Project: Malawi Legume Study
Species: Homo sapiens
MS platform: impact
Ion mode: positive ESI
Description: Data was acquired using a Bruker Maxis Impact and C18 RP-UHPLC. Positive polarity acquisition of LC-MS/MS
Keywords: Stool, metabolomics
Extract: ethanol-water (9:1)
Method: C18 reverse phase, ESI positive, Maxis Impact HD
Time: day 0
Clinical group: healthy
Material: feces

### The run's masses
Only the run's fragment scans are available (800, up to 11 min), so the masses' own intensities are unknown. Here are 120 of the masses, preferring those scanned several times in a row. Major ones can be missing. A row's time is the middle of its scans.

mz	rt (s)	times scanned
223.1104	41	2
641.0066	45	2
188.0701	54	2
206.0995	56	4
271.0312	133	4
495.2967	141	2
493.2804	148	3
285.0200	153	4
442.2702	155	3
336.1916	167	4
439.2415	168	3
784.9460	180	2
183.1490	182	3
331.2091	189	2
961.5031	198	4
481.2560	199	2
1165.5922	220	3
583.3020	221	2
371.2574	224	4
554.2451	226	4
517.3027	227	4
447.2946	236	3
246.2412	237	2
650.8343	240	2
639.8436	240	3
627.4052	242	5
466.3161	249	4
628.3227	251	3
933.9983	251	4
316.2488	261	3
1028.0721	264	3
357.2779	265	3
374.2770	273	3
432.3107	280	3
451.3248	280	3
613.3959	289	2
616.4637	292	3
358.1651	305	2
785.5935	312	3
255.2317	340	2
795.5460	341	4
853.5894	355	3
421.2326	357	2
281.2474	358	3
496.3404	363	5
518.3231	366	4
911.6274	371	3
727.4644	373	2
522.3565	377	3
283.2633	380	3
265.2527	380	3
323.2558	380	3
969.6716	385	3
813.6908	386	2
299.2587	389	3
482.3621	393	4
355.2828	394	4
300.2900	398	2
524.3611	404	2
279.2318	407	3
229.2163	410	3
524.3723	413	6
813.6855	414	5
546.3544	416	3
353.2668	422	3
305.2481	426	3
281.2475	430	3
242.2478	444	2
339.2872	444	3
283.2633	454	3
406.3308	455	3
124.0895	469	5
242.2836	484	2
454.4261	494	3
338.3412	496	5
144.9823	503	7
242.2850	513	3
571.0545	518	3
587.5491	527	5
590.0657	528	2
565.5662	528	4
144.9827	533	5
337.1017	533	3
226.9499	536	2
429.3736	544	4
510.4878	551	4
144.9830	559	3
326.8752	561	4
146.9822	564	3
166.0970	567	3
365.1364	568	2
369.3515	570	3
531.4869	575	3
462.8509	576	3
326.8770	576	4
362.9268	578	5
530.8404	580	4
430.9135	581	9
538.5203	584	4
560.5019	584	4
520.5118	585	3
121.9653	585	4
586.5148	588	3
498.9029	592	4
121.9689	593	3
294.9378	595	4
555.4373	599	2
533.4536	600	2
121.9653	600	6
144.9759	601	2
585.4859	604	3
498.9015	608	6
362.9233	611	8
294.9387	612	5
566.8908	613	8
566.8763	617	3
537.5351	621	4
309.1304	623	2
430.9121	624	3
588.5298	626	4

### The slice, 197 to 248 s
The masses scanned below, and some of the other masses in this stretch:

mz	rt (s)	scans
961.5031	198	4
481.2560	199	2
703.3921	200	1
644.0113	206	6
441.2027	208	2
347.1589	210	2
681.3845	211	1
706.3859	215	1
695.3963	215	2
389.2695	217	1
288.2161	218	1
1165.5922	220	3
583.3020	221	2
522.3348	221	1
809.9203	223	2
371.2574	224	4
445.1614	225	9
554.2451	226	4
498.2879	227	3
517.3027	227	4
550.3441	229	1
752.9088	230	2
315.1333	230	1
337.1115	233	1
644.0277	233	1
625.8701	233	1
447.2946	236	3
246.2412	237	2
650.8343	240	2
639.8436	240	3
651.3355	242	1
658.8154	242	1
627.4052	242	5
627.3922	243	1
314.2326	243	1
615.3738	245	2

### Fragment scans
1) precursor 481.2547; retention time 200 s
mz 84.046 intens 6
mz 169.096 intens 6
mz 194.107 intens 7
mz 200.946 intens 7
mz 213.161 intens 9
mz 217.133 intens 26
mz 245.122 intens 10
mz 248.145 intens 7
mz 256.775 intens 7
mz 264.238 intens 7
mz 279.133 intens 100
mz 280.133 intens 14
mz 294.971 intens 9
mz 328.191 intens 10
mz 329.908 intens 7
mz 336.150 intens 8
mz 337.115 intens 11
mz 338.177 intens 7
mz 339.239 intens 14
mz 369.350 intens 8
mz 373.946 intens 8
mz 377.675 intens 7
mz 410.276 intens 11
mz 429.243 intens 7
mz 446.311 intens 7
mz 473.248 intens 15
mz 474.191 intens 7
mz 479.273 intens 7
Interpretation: Low-mass fragments fit 84.046 C4H6NO+. No confident formula. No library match.

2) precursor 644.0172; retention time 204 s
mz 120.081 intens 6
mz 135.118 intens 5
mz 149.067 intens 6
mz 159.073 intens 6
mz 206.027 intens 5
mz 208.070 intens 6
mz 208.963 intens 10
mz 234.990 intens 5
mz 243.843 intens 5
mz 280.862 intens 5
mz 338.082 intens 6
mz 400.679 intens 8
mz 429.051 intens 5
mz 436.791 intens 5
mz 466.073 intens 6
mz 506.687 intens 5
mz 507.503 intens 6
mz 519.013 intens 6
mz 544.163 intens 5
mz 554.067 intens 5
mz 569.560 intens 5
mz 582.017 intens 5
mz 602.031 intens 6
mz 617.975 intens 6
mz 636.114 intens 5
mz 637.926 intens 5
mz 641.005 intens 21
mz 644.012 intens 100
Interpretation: Low-mass fragments fit 135.118 C10H15+, 120.081 C8H10N+. No confident formula. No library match.

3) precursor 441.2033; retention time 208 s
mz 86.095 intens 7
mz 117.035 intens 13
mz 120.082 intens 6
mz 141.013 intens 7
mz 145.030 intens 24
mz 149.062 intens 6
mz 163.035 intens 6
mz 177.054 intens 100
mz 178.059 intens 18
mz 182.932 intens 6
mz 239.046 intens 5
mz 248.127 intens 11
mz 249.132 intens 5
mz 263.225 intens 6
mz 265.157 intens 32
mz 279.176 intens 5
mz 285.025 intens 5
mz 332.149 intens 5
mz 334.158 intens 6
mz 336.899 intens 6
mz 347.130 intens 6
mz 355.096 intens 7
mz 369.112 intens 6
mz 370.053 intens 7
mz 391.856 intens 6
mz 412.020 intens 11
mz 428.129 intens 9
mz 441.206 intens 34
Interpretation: [M+H]+ of C24H28N2O6; probably Diferuloyl putrescine, COc1cc(C=CC(=O)NCCCCNC(=O)C=Cc2ccc(O)c(OC)c2)ccc1O or a near isomer. Likely class: Cinnamic acids and derivatives.
Peak formulas, by exact mass:
  120.082: C8H10N+
  163.035: C4H7N2O5+
  177.054: C10H9O3+
  239.046: C13H7N2O3+
  248.127: C14H18NO3+
  279.176: C20H23O+
  332.149: C18H22NO5+
  347.130: C22H19O4+
  441.206: precursor
Structure candidates for C24H28N2O6 [M+H]+, most likely first:
  Diferuloyl putrescine, COc1cc(C=CC(=O)NCCCCNC(=O)C=Cc2ccc(O)c(OC)c2)ccc1O (45%)
  COc1ccc(C=CC(=O)NCCCCNC(=O)C=Cc2ccc(OC)c(O)c2)cc1O (11%)
  COc1cc(C=CC(=O)N(CCCCN)C(=O)C=Cc2ccc(O)c(OC)c2)ccc1O (4%)
  none of these (40%)

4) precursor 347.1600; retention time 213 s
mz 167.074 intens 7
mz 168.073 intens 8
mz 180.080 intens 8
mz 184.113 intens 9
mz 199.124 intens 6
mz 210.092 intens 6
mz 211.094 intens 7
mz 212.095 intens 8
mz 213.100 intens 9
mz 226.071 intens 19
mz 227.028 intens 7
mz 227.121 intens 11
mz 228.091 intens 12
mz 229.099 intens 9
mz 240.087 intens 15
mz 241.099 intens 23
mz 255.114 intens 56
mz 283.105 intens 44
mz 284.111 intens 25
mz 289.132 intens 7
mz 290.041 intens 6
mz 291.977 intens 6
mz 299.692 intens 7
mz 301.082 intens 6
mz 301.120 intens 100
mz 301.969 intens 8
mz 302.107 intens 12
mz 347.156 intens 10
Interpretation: Ion C18H23N2O5+, likely [M+H]+ of C18H22N2O5; structure open.
Peak formulas, by exact mass:
  180.080: C13H10N+
  184.113: C13H14N+
  199.124: C13H15N2+
  210.092: C14H12NO+
  226.071: C10H12NO5+
  240.087: C11H14NO5+
  241.099: C14H13N2O2+
  255.114: C15H15N2O2+ (C3H8O3 lost)
  301.120: C16H17N2O4+ (C2H6O lost)

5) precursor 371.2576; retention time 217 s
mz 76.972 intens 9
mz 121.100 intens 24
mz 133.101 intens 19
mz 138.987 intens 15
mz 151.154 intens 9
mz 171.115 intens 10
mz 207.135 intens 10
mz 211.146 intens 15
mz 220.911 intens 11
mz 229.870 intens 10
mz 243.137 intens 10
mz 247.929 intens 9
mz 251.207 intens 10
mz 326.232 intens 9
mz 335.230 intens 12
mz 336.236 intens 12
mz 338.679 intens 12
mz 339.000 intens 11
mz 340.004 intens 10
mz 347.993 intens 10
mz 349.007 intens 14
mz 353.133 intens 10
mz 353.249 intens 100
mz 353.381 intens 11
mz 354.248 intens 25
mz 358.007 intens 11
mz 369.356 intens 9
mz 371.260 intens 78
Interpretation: Tentative composition C24H35O3+.

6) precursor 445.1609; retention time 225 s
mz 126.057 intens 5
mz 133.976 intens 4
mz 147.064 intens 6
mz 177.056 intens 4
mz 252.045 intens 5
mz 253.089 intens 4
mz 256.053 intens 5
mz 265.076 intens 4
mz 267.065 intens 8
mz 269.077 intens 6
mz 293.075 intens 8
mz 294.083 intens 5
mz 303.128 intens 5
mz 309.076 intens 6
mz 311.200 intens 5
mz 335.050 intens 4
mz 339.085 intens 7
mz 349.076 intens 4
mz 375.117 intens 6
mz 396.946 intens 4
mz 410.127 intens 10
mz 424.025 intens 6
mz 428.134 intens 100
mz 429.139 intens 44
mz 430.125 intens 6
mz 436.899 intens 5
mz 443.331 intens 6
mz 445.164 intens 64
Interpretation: Tentative composition C22H25N2O8+.
Peak formulas, by exact mass:
  267.065: C16H11O4+
  269.077: C11H13N2O6+
  293.075: C13H13N2O6+
  309.076: C18H13O5+
  335.050: C14H11N2O8+
  375.117: C18H19N2O7+ (C4H6O lost)
  410.127: C22H20NO7+ (H2O + NH3 lost)
  428.134: C22H22NO8+ (NH3 lost)
  445.164: precursor

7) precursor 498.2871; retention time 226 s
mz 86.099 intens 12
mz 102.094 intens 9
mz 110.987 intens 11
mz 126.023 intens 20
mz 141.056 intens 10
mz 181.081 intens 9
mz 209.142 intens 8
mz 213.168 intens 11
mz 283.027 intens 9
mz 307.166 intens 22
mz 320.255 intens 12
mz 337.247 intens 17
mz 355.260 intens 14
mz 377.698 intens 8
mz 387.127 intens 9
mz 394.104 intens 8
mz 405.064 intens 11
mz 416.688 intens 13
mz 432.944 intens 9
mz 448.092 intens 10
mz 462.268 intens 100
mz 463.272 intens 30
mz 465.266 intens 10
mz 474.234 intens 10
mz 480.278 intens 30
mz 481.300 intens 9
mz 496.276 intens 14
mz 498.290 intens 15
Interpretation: Tentative composition C26H44NO6S+. Likely class: Steroids and steroid derivatives.
Peak formulas, by exact mass:
  126.023: C2H8NO3S+
  141.056: C7H9O3+
  213.168: C13H25S+
  355.260: C24H35O2+
  462.268: C26H40NO4S+ (2 H2O lost)
  480.278: C26H42NO5S+ (H2O lost)
  498.290: precursor

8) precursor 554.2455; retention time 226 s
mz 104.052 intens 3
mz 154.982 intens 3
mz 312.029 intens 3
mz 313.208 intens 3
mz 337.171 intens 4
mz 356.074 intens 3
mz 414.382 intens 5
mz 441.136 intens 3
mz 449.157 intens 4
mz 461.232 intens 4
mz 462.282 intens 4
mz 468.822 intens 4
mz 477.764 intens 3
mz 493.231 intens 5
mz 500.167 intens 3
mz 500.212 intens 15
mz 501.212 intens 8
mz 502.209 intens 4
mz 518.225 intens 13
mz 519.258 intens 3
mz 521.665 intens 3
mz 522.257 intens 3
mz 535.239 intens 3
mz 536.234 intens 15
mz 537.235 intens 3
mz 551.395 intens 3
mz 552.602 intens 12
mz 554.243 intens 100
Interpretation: Precursor loses H2O to 536.234, 2 H2O to 518.225, 3 H2O to 500.212. Formula candidates: C27H35F3N3O6+ 0.11. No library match.

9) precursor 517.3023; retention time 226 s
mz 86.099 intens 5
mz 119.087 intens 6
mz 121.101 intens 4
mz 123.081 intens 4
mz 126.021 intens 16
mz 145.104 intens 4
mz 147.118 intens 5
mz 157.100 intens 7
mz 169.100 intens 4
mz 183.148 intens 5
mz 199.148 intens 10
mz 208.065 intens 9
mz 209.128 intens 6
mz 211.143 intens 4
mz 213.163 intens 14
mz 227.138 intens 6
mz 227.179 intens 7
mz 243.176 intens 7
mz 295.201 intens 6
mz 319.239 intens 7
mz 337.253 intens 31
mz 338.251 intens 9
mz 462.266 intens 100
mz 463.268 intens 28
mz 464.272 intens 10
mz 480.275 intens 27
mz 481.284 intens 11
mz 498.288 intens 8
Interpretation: Precursor loses 2 H2O to 481.284. Low-mass fragments fit 119.087 C9H11+. No confident formula. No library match.

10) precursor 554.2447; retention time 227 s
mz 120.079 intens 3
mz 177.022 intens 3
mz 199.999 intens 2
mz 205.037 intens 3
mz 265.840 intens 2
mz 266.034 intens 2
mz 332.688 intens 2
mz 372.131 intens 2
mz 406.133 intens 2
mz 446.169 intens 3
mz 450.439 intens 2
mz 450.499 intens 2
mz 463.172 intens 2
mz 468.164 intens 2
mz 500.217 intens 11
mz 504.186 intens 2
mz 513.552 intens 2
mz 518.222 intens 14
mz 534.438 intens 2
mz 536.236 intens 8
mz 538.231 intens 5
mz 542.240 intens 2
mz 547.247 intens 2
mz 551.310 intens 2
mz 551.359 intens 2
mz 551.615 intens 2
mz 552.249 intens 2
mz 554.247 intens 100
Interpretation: Precursor loses H2O to 536.236, 2 H2O to 518.222. No confident formula. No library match.

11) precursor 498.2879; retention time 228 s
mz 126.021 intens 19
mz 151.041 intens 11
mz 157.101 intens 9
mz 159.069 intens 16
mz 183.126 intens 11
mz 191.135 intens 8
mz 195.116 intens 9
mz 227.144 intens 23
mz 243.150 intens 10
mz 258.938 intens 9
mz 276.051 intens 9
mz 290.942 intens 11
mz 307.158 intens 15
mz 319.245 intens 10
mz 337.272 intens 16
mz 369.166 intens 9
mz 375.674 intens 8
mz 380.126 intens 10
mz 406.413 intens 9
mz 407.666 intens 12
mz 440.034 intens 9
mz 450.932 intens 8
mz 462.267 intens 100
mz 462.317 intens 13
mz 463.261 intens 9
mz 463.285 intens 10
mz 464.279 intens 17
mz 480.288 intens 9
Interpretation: Tentative composition C26H44NO6S+. Likely class: Steroids and steroid derivatives.
Peak formulas, by exact mass:
  126.021: C2H8NO3S+
  157.101: C12H13+
  195.116: C15H15+
  227.144: C16H19O+
  307.158: C14H27O5S+
  319.245: C21H35S+
  337.272: C21H37O3+
  462.267: C26H40NO4S+ (2 H2O lost)

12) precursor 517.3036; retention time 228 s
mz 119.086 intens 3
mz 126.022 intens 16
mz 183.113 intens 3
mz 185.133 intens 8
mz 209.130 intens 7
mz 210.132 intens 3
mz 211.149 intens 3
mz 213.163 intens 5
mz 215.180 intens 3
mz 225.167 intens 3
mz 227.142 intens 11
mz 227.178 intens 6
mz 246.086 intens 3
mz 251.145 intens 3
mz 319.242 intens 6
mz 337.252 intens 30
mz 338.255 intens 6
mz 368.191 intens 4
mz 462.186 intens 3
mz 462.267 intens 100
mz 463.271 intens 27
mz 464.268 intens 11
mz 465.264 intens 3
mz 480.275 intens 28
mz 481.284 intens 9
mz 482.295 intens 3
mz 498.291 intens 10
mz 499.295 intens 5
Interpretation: Formula candidates: C25H46N2O7P+ 0.59; C32H41N2O4+ 0.08. If right, neutral C25H45N2O7P, [M+H]+. Under C25H46N2O7P+: assigned ions: 499.295 C25H44N2O6P+, 481.284 C25H42N2O5P+, 227.178 C17H23+, 213.163 C16H21+, 185.133 C14H17+. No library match.

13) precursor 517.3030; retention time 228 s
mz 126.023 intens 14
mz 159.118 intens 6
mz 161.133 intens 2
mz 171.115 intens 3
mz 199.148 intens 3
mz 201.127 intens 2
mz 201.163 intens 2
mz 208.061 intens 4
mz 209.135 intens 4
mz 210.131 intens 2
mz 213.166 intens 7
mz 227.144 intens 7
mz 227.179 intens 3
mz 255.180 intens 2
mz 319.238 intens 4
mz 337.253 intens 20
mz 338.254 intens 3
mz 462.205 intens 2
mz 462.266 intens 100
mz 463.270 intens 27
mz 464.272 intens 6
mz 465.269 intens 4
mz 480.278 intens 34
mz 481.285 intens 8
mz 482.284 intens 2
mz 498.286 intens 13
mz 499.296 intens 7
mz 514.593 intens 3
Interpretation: Formula candidates: C25H46N2O7P+ 0.54. If right, neutral C25H45N2O7P, [M+H]+. Under C25H46N2O7P+: peaks explained: 499.296 C25H44N2O6P+, 481.285 C25H42N2O5P+, 227.144 C16H19O+, 159.118 C12H15+. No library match.

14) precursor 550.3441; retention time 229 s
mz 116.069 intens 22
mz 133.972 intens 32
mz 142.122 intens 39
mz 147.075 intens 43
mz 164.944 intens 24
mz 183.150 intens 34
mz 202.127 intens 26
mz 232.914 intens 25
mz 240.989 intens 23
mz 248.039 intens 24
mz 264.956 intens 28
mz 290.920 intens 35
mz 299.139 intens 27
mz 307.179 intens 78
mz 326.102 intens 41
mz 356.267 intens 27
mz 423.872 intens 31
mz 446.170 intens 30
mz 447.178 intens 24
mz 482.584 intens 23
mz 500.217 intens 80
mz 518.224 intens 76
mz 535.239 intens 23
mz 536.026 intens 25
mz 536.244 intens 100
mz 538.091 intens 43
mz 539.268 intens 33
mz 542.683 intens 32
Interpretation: Low-mass fragments fit 147.075 C5H11N2O3+. No confident formula. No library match.

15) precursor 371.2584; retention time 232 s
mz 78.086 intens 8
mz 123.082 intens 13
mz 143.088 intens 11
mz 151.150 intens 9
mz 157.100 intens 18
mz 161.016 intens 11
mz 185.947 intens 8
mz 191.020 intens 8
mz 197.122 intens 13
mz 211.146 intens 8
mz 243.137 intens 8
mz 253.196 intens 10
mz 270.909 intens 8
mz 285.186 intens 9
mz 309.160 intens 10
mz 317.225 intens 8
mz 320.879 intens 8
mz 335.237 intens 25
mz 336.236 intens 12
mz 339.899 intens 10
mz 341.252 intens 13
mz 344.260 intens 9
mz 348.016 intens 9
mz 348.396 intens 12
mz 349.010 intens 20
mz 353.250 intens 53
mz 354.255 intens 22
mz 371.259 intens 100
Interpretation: Composition C24H35O3+; not identified further.

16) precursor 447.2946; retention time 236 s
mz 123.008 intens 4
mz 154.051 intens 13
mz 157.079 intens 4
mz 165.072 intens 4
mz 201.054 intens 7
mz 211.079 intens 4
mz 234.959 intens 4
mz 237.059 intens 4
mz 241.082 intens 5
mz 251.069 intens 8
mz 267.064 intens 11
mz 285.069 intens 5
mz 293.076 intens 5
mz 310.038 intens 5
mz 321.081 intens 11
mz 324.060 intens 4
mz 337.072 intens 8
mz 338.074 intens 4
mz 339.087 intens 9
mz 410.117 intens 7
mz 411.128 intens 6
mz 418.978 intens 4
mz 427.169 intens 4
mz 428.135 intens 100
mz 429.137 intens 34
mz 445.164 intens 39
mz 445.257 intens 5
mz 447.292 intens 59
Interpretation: Tentative composition C21H44NaO8+. Another ion of the same compound would help confirm this. Some main peaks are unassigned, so the spectrum may be mixed.

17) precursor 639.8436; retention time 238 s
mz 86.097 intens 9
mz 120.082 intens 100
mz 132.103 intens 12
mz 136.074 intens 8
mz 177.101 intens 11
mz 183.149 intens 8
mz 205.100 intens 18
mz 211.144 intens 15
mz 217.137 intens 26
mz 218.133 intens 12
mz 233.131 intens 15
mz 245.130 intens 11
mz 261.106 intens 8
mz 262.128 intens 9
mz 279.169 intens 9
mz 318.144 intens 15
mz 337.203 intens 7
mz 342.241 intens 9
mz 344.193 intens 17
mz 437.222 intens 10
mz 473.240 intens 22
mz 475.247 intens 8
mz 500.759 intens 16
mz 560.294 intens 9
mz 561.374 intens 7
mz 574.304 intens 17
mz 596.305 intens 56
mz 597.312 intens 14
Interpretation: Low-mass fragments fit 132.103 C6H14NO2+, 86.097 C5H12N+. No confident formula. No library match.

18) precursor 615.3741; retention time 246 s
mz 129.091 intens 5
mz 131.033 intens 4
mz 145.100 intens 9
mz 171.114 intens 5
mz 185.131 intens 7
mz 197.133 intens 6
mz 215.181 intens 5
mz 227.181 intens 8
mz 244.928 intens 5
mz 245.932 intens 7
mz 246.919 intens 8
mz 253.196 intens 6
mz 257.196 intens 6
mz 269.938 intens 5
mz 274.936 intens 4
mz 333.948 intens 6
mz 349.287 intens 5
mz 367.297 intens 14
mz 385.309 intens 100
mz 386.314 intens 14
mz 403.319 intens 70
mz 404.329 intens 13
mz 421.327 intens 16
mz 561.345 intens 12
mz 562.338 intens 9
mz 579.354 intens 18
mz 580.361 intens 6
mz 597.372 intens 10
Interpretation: Ion C32H55O11+, likely [M+H]+ of C32H54O11; structure open. Likely class: Steroids and steroid derivatives.
Peak formulas, by exact mass:
  129.091: C7H13O2+
  131.033: C5H7O4+
  185.131: C14H17+
  197.133: C15H17+
  215.181: C16H23+
  227.181: C17H23+
  253.196: C19H25+
  385.309: C26H41O2+
  403.319: C26H43O3+
  561.345: C32H49O8+ (3 H2O lost)
  579.354: C32H51O9+ (2 H2O lost)

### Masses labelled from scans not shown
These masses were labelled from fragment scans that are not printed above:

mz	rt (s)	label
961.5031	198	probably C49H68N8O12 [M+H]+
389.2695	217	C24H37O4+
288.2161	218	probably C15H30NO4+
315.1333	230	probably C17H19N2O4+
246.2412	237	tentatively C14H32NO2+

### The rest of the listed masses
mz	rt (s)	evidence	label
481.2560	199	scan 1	unassigned
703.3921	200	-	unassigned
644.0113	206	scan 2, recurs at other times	unassigned (perhaps background, or a peak's tail)
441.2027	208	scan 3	likely Diferuloyl putrescine or an isomer, C24H28N2O6 [M+H]+
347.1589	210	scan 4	probably C18H22N2O5 [M+H]+
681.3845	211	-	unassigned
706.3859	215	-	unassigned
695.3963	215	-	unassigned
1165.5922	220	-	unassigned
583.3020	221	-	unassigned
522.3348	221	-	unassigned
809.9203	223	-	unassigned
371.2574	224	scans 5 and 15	tentatively C24H35O3+
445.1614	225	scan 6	tentatively C22H25N2O8+
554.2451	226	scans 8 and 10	unassigned
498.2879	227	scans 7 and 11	tentatively C26H44NO6S+
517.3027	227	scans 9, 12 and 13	unassigned
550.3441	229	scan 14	unassigned
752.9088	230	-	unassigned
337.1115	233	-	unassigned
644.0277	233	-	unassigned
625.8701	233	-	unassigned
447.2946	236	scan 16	tentatively C21H44NaO8+ (the spectrum may be mixed)
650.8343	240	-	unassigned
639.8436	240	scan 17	unassigned
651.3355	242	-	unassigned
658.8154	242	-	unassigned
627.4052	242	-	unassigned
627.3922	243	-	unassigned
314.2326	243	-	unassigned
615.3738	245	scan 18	probably C32H54O11 [M+H]+